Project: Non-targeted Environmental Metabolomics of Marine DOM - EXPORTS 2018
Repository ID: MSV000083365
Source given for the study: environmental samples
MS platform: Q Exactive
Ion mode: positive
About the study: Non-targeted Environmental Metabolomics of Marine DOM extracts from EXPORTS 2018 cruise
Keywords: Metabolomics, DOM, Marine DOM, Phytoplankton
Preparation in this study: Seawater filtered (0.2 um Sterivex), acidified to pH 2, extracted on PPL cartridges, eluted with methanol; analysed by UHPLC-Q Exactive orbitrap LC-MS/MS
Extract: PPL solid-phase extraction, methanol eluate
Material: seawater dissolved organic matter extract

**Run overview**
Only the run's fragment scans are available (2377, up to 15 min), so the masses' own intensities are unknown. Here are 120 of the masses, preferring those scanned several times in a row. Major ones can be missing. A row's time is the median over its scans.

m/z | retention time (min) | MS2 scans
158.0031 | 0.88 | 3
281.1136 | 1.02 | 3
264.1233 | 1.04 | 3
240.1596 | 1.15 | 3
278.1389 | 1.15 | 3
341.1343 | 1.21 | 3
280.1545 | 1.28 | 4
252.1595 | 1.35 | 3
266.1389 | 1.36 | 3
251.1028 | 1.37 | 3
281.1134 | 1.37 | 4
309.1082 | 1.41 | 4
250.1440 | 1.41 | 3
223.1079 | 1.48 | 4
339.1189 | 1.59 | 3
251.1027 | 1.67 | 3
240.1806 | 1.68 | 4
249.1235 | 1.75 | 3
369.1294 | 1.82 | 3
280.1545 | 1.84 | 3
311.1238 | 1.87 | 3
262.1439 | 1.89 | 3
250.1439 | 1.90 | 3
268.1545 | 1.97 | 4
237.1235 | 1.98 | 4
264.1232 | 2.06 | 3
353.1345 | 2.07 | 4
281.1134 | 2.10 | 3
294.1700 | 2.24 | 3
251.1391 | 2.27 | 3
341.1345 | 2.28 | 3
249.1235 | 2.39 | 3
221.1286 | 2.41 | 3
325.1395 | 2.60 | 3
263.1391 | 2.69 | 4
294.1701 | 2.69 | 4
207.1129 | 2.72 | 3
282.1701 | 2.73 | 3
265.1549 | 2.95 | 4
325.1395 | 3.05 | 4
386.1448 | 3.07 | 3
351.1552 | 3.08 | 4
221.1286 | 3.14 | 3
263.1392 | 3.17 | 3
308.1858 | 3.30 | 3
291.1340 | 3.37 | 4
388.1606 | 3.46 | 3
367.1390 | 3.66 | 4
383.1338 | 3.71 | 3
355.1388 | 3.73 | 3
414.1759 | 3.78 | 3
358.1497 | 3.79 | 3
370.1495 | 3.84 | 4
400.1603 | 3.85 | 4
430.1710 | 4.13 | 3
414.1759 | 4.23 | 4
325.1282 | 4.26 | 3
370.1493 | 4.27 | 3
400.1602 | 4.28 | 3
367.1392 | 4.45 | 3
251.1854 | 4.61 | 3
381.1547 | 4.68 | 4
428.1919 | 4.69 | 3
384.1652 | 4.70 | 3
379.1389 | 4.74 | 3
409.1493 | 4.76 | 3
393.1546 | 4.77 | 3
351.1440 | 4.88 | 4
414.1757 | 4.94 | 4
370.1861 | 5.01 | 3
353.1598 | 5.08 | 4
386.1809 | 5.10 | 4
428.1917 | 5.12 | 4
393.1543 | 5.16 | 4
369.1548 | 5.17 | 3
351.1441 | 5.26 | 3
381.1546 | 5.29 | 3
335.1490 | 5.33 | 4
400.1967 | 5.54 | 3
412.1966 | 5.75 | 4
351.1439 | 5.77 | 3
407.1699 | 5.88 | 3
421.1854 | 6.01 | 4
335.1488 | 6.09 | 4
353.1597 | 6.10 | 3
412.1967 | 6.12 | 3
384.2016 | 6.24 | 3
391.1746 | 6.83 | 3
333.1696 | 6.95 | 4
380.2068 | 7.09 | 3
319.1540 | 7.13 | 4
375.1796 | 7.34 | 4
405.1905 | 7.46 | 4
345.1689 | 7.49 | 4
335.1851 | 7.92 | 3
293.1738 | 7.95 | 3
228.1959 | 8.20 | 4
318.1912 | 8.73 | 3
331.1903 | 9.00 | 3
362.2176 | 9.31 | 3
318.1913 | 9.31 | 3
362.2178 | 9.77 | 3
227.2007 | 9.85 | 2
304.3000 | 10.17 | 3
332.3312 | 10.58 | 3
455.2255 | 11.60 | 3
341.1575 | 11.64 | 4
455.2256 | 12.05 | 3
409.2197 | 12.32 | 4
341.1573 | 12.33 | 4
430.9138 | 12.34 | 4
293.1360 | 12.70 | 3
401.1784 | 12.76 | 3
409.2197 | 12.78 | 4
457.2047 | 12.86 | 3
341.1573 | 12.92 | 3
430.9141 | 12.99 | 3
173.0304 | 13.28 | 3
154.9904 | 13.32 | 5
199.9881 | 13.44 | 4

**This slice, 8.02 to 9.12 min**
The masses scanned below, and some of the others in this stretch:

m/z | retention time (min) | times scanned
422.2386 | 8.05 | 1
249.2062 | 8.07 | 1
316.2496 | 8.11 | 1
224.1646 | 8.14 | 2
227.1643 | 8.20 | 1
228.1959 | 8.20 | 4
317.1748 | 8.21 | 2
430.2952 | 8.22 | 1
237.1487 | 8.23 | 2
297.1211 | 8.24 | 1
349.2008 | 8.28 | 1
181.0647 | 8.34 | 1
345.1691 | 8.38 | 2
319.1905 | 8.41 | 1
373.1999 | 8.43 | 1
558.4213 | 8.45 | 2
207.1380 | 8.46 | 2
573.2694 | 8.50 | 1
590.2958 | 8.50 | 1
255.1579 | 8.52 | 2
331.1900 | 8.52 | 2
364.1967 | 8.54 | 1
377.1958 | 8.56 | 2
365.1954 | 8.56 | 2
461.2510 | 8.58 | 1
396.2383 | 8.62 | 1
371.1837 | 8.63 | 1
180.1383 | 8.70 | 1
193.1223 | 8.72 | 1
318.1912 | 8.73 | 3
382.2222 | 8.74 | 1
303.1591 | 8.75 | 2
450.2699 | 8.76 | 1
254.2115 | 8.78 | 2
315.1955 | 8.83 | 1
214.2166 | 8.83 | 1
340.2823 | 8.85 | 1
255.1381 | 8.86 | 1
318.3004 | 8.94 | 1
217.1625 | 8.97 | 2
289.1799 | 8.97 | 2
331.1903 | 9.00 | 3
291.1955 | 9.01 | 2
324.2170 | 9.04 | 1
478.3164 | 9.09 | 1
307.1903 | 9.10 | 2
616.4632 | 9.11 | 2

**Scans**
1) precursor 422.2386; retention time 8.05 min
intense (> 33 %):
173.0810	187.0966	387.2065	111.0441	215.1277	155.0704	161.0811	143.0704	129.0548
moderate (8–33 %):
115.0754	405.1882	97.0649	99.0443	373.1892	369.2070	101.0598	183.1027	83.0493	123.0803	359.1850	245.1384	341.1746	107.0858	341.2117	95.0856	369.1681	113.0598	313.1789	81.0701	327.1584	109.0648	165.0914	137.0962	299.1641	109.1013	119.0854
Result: C19H36NO9+; most likely C19H32O9 as [M+NH4]+. No structure assigned. Estimated probability 0.95.
Assigned peaks:
- 245.1384: C12H21O5+ (C7H15NO4 lost)
- 215.1277: C11H19O4+
- 187.0966: C9H15O4+
- 173.0810: C8H13O4+
- 165.0914: C10H13O2+
- 161.0811: C7H13O4+
- 155.0704: C8H11O3+
- 143.0704: C7H11O3+
- 137.0962: C9H13O+
- 129.0548: C6H9O3+
- 119.0854: C9H11+
- 115.0754: C6H11O2+
- 113.0598: C6H9O2+
- 111.0441: C6H7O2+
- 109.1013: C8H13+
- 109.0648: C7H9O+
- 107.0858: C8H11+
- 101.0598: C5H9O2+
- 99.0443: C5H7O2+
- 97.0649: C6H9O+
- 95.0856: C7H11+
- 83.0493: C5H7O+
- 81.0701: C6H9+

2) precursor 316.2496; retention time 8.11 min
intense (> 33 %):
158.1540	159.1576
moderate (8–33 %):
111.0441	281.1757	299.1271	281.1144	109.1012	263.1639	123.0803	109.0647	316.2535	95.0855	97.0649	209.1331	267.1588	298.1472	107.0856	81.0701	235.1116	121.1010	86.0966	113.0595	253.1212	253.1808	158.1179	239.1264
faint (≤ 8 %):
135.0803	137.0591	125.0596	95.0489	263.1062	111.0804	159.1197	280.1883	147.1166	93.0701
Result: Fragments with one fitting formula: 158.1540 C9H20NO+, 158.1179 C8H16NO2+, 113.0595 C6H9O2+, 111.0804 C7H11O+, 111.0441 C6H7O2+, 109.1012 C8H13+, 109.0647 C7H9O+, 107.0856 C8H11+, 97.0649 C6H9O+, 95.0855 C7H11+, 95.0489 C6H7O+, 93.0701 C7H9+, 86.0966 C5H12N+, 81.0701 C6H9+.

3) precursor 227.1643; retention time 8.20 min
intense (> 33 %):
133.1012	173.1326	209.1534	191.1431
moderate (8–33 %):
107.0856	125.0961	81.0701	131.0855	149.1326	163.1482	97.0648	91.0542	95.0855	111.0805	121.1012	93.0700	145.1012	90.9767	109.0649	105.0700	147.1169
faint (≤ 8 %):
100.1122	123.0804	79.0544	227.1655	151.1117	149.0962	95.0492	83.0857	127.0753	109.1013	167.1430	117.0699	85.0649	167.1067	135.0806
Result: Ion formula C13H23O3+; adduct and structure open. Estimated probability 1.00.
Assigned peaks:
- 227.1655: precursor
- 209.1534: C13H21O2+ (H2O lost)
- 191.1431: C13H19O+ (2 H2O lost)
- 173.1326: C13H17+ (3 H2O lost)
- 167.1430: C11H19O+ (C2H4O2 lost)
- 167.1067: C10H15O2+ (C3H8O lost)
- 163.1482: C12H19+ (CH2O2 + H2O lost)
- 151.1117: C10H15O+ (C3H8O2 lost)
- 149.1326: C11H17+ (C2H6O3 lost)
- 149.0962: C10H13O+
- 147.1169: C11H15+
- 145.1012: C11H13+
- 133.1012: C10H13+
- 131.0855: C10H11+
- 127.0753: C7H11O2+ (C6H12O lost)
- 125.0961: C8H13O+ (C5H10O2 lost)
- 121.1012: C9H13+ (C4H10O3 lost)
- 117.0699: C9H9+
- 111.0805: C7H11O+ (C6H12O2 lost)
- 109.1013: C8H13+ (C5H10O3 lost)
- 109.0649: C7H9O+ (C6H14O2 lost)
- 107.0856: C8H11+ (C5H12O3 lost)
- 105.0700: C8H9+
- 97.0648: C6H9O+ (C7H14O2 lost)
- 95.0855: C7H11+ (C6H12O3 lost)
- 95.0492: C6H7O+ (C7H16O2 lost)
- 93.0700: C7H9+ (C6H14O3 lost)
- 91.0542: C7H7+
- 85.0649: C5H9O+ (C8H14O2 lost)
- 83.0857: C6H11+ (C7H12O3 lost)
- 81.0701: C6H9+ (C7H14O3 lost)
- 79.0544: C6H7+ (C7H16O3 lost)

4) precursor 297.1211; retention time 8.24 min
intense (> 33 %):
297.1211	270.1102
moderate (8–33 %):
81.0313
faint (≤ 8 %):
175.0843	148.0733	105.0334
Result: C15H18N2NaO3+; most likely C15H18N2O3 as [M+Na]+. No structure assigned. Estimated probability 0.97.
Assigned peaks:
- 297.1211: precursor
- 270.1102: C14H17NNaO3+ (HCN lost)
- 175.0843: C8H12N2NaO+ (C7H6O2 lost)
- 148.0733: C7H11NNaO+ (C8H7NO2 lost)
- 81.0313: C3H6NaO+

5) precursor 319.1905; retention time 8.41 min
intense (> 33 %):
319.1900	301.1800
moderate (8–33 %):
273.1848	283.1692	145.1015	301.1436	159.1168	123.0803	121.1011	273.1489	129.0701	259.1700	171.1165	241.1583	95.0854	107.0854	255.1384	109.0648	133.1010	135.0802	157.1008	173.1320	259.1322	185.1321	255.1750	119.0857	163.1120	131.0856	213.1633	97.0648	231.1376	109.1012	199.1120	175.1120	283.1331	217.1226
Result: Ion formula C19H27O4+; adduct and structure open. Estimated probability 1.00.
Assigned peaks:
- 319.1900: precursor
- 301.1800: C19H25O3+ (H2O lost)
- 283.1692: C19H23O2+ (2 H2O lost)
- 273.1848: C18H25O2+ (CH2O2 lost)
- 273.1489: C17H21O3+ (C2H6O lost)
- 259.1700: C17H23O2+ (C2H4O2 lost)
- 259.1322: C16H19O3+ (C3H8O lost)
- 255.1750: C18H23O+ (CH2O2 + H2O lost)
- 255.1384: C17H19O2+
- 241.1583: C17H21O+ (C2H6O3 lost)
- 231.1376: C15H19O2+ (C4H8O2 lost)
- 217.1226: C14H17O2+ (C5H10O2 lost)
- 213.1633: C16H21+ (C3H6O4 lost)
- 199.1120: C14H15O+ (C5H12O3 lost)
- 185.1321: C14H17+ (C5H10O4 lost)
- 175.1120: C12H15O+ (C7H12O3 lost)
- 173.1320: C13H17+ (C6H10O4 lost)
- 171.1165: C13H15+ (C6H12O4 lost)
- 163.1120: C11H15O+ (C8H12O3 lost)
- 159.1168: C12H15+ (C7H12O4 lost)
- 157.1008: C12H13+ (C7H14O4 lost)
- 145.1015: C11H13+ (C8H14O4 lost)
- 135.0802: C9H11O+ (C10H16O3 lost)
- 133.1010: C10H13+ (C9H14O4 lost)
- 131.0856: C10H11+ (C9H16O4 lost)
- 129.0701: C10H9+ (C9H18O4 lost)
- 121.1011: C9H13+ (C10H14O4 lost)
- 119.0857: C9H11+
- 109.1012: C8H13+
- 109.0648: C7H9O+
- 107.0854: C8H11+
- 97.0648: C6H9O+
- 95.0854: C7H11+

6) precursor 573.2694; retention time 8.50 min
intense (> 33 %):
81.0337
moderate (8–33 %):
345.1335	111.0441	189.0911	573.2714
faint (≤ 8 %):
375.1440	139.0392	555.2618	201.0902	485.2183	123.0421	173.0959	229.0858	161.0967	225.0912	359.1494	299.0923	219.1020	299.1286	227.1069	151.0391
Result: Ion formula C31H41O10+; adduct and structure open. Estimated probability 0.96.
Assigned peaks:
- 573.2714: precursor
- 485.2183: C27H33O8+ (C4H8O2 lost)
- 375.1440: C20H23O7+ (C11H18O3 lost)
- 345.1335: C19H21O6+
- 201.0902: C13H13O2+
- 189.0911: C12H13O2+
- 139.0392: C7H7O3+
- 111.0441: C6H7O2+
- 81.0337: C5H5O+

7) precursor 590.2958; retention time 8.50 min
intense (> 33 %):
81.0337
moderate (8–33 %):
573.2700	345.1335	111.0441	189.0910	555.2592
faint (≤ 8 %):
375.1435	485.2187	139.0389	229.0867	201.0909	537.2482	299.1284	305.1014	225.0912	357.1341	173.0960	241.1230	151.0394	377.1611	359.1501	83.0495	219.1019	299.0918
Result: C31H44NO10+; most likely C31H40O10 as [M+NH4]+. No structure assigned. Estimated probability 0.88.
Assigned peaks:
- 573.2700: C31H41O10+ (NH3 lost)
- 555.2592: C31H39O9+ (H2O + NH3 lost)
- 375.1435: C20H23O7+
- 345.1335: C19H21O6+
- 189.0910: C12H13O2+
- 139.0389: C7H7O3+
- 111.0441: C6H7O2+
- 81.0337: C5H5O+

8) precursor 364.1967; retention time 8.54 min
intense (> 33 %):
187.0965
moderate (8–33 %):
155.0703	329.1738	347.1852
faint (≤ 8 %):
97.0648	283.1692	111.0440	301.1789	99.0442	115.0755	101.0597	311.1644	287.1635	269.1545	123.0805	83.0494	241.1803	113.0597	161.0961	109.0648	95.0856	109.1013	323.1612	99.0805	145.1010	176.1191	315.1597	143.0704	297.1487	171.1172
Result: C16H30NO8+; most likely C16H26O8 as [M+NH4]+. No structure assigned. Estimated probability 0.90.
Candidates for C16H26O8 [M+NH4]+, with the chance of each:
- COC(=O)CCCCC(=O)OCCOC(=O)CCCCC(=O)OC (in silico), p=0.13
- COC(=O)CCCCC(=O)COCOC(=O)CCCCC(=O)OC, p=0.05
- other, p=0.82
Assigned peaks:
- 187.0965: C9H15O4+ (C7H15NO4 lost)
- 155.0703: C8H11O3+
- 115.0755: C6H11O2+
- 111.0440: C6H7O2+
- 99.0442: C5H7O2+
- 97.0648: C6H9O+

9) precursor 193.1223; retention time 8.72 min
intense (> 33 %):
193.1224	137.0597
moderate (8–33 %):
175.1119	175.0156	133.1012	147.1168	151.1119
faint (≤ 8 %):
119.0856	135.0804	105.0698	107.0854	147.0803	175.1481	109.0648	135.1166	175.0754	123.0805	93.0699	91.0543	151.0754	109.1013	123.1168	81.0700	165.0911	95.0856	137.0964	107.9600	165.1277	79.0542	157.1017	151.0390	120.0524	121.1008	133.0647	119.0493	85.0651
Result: Ion formula C12H17O2+; adduct and structure open. Estimated probability 1.00.
Assigned peaks:
- 193.1224: precursor
- 175.1119: C12H15O+ (H2O lost)
- 165.1277: C11H17O+ (CO lost)
- 165.0911: C10H13O2+ (C2H4 lost)
- 157.1017: C12H13+ (2 H2O lost)
- 151.1119: C10H15O+ (C2H2O lost)
- 151.0754: C9H11O2+ (C3H6 lost)
- 147.1168: C11H15+ (CH2O2 lost)
- 147.0803: C10H11O+ (C2H6O lost)
- 137.0964: C9H13O+ (C3H4O lost)
- 137.0597: C8H9O2+ (C4H8 lost)
- 135.1166: C10H15+ (C2H2O2 lost)
- 135.0804: C9H11O+ (C3H6O lost)
- 133.1012: C10H13+ (C2H4O2 lost)
- 133.0647: C9H9O+ (C3H8O lost)
- 123.1168: C9H15+ (C3H2O2 lost)
- 121.1008: C9H13+ (C3H4O2 lost)
- 119.0856: C9H11+ (C3H6O2 lost)
- 119.0493: C8H7O+ (C4H10O lost)
- 109.1013: C8H13+ (C4H4O2 lost)
- 109.0648: C7H9O+ (C5H8O lost)
- 107.0854: C8H11+ (C4H6O2 lost)
- 105.0698: C8H9+ (C4H8O2 lost)
- 95.0856: C7H11+ (C5H6O2 lost)
- 93.0699: C7H9+ (C5H8O2 lost)
- 91.0543: C7H7+ (C5H10O2 lost)
- 85.0651: C5H9O+ (C7H8O lost)
- 81.0700: C6H9+ (C6H8O2 lost)
- 79.0542: C6H7+ (C6H10O2 lost)

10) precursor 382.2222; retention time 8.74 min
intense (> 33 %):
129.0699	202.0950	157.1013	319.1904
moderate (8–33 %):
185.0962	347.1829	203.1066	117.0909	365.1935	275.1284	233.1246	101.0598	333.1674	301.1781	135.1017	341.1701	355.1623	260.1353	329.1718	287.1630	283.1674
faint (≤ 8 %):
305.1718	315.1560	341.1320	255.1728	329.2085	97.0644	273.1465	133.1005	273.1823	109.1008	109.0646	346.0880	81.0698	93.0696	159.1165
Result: Tentative composition C20H32NO6+. This ion alone may not settle the call. Estimated probability 0.71.
Assigned peaks:
- 319.1904: C19H27O4+ (CH5NO2 lost)
- 203.1066: C13H15O2+ (C7H17NO4 lost)
- 185.0962: C13H13O+
- 159.1165: C12H15+
- 157.1013: C12H13+
- 135.1017: C6H15O3+
- 133.1005: C10H13+
- 129.0699: C10H9+
- 117.0909: C6H13O2+
- 109.1008: C8H13+
- 109.0646: C7H9O+
- 101.0598: C5H9O2+
- 97.0644: C6H9O+
- 93.0696: C7H9+
- 81.0698: C6H9+

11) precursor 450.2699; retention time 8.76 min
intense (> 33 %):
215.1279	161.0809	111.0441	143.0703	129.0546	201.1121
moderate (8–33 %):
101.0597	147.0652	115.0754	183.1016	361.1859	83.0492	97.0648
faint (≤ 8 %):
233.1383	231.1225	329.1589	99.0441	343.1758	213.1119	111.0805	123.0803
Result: C21H40NO9+; most likely C21H36O9 as [M+NH4]+. No structure assigned. Estimated probability 0.98.
Assigned peaks:
- 361.1859: C17H29O8+ (C4H11NO lost)
- 233.1383: C11H21O5+
- 215.1279: C11H19O4+
- 201.1121: C10H17O4+
- 183.1016: C10H15O3+
- 161.0809: C7H13O4+
- 147.0652: C6H11O4+
- 143.0703: C7H11O3+
- 129.0546: C6H9O3+
- 115.0754: C6H11O2+
- 111.0441: C6H7O2+
- 101.0597: C5H9O2+
- 97.0648: C6H9O+
- 83.0492: C5H7O+

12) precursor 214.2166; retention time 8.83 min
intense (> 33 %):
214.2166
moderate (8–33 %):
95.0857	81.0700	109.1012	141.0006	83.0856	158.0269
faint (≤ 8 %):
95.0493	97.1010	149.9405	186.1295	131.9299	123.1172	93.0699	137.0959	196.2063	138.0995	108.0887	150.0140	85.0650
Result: C13H28NO+; most likely C13H27NO as [M+H]+. No structure assigned. Estimated probability 0.92.
Candidates for C13H27NO [M+H]+, with the chance of each:
- 2-aminotridec-4-en-1-ol, CCCCCCCCC=CCC(N)CO, p=0.22
- 13-aminotridecan-2-one, CC(=O)CCCCCCCCCCCN, p=0.13
- 11-(oxiran-2-yl)undecan-1-amine, NCCCCCCCCCCCC1CO1, p=0.08
- other, p=0.57
Assigned peaks:
- 214.2166: precursor
- 196.2063: C13H26N+ (H2O lost)
- 109.1012: C8H13+
- 97.1010: C7H13+ (C6H15NO lost)
- 95.0857: C7H11+
- 93.0699: C7H9+
- 85.0650: C5H9O+ (C8H19N lost)
- 83.0856: C6H11+ (C7H17NO lost)
- 81.0700: C6H9+

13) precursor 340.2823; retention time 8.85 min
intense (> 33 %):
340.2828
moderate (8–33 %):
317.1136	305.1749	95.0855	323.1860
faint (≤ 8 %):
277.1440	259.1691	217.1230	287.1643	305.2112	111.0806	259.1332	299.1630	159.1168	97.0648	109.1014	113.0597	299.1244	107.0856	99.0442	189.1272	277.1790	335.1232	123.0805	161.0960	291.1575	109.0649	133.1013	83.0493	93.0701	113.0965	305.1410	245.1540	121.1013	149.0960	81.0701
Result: Ion formula C18H39NNaO3+; adduct and structure open. This ion alone may not settle the call.

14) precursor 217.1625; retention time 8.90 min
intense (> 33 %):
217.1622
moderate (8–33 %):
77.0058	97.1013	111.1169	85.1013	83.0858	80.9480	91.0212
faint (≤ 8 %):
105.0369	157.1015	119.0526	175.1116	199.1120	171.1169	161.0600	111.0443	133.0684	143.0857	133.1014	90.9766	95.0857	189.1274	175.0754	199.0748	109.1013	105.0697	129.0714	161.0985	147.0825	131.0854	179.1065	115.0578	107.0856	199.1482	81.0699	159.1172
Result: C12H25OS+; most likely C12H24OS as [M+H]+. No structure assigned. Estimated probability 0.93.
Assigned peaks:
- 217.1622: precursor
- 133.0684: C6H13OS+ (C6H12 lost)
- 119.0526: C5H11OS+ (C7H14 lost)
- 115.0578: C6H11S+ (C6H14O lost)
- 111.1169: C8H15+ (C4H10OS lost)
- 109.1013: C8H13+
- 107.0856: C8H11+
- 105.0369: C4H9OS+ (C8H16 lost)
- 97.1013: C7H13+ (C5H12OS lost)
- 95.0857: C7H11+
- 91.0212: C3H7OS+ (C9H18 lost)
- 85.1013: C6H13+ (C6H12OS lost)
- 83.0858: C6H11+ (C6H14OS lost)
- 81.0699: C6H9+
- 77.0058: C2H5OS+ (C10H20 lost)

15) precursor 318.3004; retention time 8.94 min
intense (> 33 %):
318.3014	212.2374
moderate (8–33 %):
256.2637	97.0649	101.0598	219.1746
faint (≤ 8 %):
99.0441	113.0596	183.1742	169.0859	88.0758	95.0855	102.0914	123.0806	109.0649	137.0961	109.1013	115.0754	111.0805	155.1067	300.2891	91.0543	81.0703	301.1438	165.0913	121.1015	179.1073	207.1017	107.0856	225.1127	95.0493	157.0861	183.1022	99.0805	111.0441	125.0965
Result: Ion formula C18H40NO3+; adduct and structure open. Estimated probability 0.96.
Assigned peaks:
- 318.3014: precursor
- 300.2891: C18H38NO2+ (H2O lost)
- 256.2637: C16H34NO+ (C2H6O2 lost)
- 212.2374: C14H30N+ (C4H10O3 lost)
- 155.1067: C9H15O2+
- 137.0961: C9H13O+
- 121.1015: C9H13+
- 115.0754: C6H11O2+
- 113.0596: C6H9O2+
- 111.0805: C7H11O+
- 109.1013: C8H13+
- 109.0649: C7H9O+
- 107.0856: C8H11+
- 102.0914: C5H12NO+
- 101.0598: C5H9O2+
- 99.0441: C5H7O2+
- 97.0649: C6H9O+
- 95.0855: C7H11+
- 95.0493: C6H7O+
- 91.0543: C7H7+
- 88.0758: C4H10NO+
- 81.0703: C6H9+

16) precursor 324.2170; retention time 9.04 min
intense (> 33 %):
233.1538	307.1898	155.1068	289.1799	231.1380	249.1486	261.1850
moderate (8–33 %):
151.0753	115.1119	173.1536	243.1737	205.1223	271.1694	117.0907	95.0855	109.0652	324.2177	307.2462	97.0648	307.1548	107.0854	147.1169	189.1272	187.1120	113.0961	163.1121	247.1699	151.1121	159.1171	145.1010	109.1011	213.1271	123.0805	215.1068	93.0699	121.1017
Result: C18H30NO4+; most likely C18H26O4 as [M+NH4]+. No structure assigned. Estimated probability 0.96.
Assigned peaks:
- 324.2177: precursor
- 307.1898: C18H27O4+ (NH3 lost)
- 289.1799: C18H25O3+ (H2O + NH3 lost)
- 271.1694: C18H23O2+ (2 H2O + NH3 lost)
- 261.1850: C17H25O2+ (CH5NO2 lost)
- 249.1486: C15H21O3+ (C3H9NO lost)
- 247.1699: C16H23O2+ (C2H7NO2 lost)
- 243.1737: C17H23O+
- 233.1538: C15H21O2+ (C3H9NO2 lost)
- 231.1380: C15H19O2+
- 213.1271: C15H17O+
- 205.1223: C13H17O2+ (C5H13NO2 lost)
- 189.1272: C13H17O+ (C5H13NO3 lost)
- 173.1536: C10H21O2+ (C8H9NO2 lost)
- 163.1121: C11H15O+ (C7H15NO3 lost)
- 159.1171: C12H15+ (C6H15NO4 lost)
- 155.1068: C9H15O2+ (C9H15NO2 lost)
- 151.1121: C10H15O+ (C8H15NO3 lost)
- 151.0753: C9H11O2+ (C9H19NO2 lost)
- 147.1169: C11H15+ (C7H15NO4 lost)
- 145.1010: C11H13+ (C7H17NO4 lost)
- 121.1017: C9H13+
- 117.0907: C6H13O2+
- 115.1119: C7H15O+
- 113.0961: C7H13O+
- 109.1011: C8H13+
- 109.0652: C7H9O+
- 107.0854: C8H11+
- 97.0648: C6H9O+
- 95.0855: C7H11+
- 93.0699: C7H9+

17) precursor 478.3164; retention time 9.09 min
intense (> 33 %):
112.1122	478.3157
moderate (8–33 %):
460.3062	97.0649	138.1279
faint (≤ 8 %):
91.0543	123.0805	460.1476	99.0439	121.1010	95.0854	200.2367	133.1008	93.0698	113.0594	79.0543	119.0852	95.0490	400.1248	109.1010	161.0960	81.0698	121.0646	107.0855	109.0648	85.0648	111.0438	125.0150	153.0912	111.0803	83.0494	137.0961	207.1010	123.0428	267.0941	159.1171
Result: Tentative composition C27H44NO6+. Estimated probability 0.89.
Assigned peaks:
- 478.3157: precursor
- 460.3062: C27H42NO5+ (H2O lost)
- 200.2367: C13H30N+
- 138.1279: C9H16N+
- 133.1008: C10H13+
- 121.1010: C9H13+
- 112.1122: C7H14N+
- 99.0439: C5H7O2+
- 97.0649: C6H9O+
- 95.0854: C7H11+
- 93.0698: C7H9+
- 91.0543: C7H7+

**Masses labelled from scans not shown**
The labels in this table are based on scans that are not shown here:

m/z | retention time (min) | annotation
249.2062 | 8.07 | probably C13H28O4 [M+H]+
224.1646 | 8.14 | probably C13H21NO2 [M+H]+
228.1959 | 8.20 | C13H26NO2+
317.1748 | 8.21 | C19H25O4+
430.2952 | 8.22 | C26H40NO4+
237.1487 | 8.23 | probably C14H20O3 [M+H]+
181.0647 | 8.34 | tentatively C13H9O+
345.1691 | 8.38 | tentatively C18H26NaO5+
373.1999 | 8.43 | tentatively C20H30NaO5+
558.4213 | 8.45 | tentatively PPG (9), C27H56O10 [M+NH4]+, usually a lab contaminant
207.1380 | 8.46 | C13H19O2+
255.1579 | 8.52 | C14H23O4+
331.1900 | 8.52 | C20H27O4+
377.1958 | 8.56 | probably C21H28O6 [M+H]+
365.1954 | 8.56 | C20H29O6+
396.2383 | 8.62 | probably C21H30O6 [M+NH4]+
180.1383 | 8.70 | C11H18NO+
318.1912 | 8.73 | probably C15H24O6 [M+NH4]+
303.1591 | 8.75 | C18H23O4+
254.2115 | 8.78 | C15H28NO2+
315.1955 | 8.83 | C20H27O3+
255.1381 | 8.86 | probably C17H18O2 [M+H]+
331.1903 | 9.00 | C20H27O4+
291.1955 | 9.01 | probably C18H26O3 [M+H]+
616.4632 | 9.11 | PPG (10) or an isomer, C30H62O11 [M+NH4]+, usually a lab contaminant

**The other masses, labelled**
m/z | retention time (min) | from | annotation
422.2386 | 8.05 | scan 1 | probably C19H32O9 [M+NH4]+
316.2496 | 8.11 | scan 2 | not assigned
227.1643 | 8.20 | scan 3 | C13H23O3+
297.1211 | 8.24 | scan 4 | probably C15H18N2O3 [M+Na]+
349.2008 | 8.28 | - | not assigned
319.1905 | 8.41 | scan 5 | C19H27O4+
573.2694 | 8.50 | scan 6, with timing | probably [M+H]+ of the molecule that gives 590.2958 (C31H40O10)
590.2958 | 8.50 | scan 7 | probably C31H40O10 [M+NH4]+
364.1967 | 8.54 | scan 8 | probably C16H26O8 [M+NH4]+
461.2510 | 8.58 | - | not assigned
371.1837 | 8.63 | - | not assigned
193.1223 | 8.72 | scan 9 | C12H17O2+
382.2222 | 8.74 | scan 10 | tentatively C20H32NO6+
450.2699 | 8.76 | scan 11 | probably C21H36O9 [M+NH4]+
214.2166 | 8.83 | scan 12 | probably C13H27NO [M+H]+
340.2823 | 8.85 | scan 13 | probably C18H39NNaO3+
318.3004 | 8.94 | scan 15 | C18H40NO3+
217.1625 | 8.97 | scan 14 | probably C12H24OS [M+H]+
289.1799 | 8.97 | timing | probably [M+H-H2O]+ of the molecule that gives 324.2170 (C18H26O4)
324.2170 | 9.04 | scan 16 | probably C18H26O4 [M+NH4]+
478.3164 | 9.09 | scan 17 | tentatively C27H44NO6+
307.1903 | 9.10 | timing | probably [M+H]+ of the molecule that gives 324.2170 (C18H26O4)

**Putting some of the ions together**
- At 8.50 min, 2 masses probably come from one molecule, C31H40O10: 590.2958 [M+NH4]+ and 573.2694 [M+H]+.
- At 9.04 min, 3 masses probably come from one molecule, C18H26O4: 324.2170 [M+NH4]+, 307.1903 [M+H]+ and 289.1799 [M+H-H2O]+.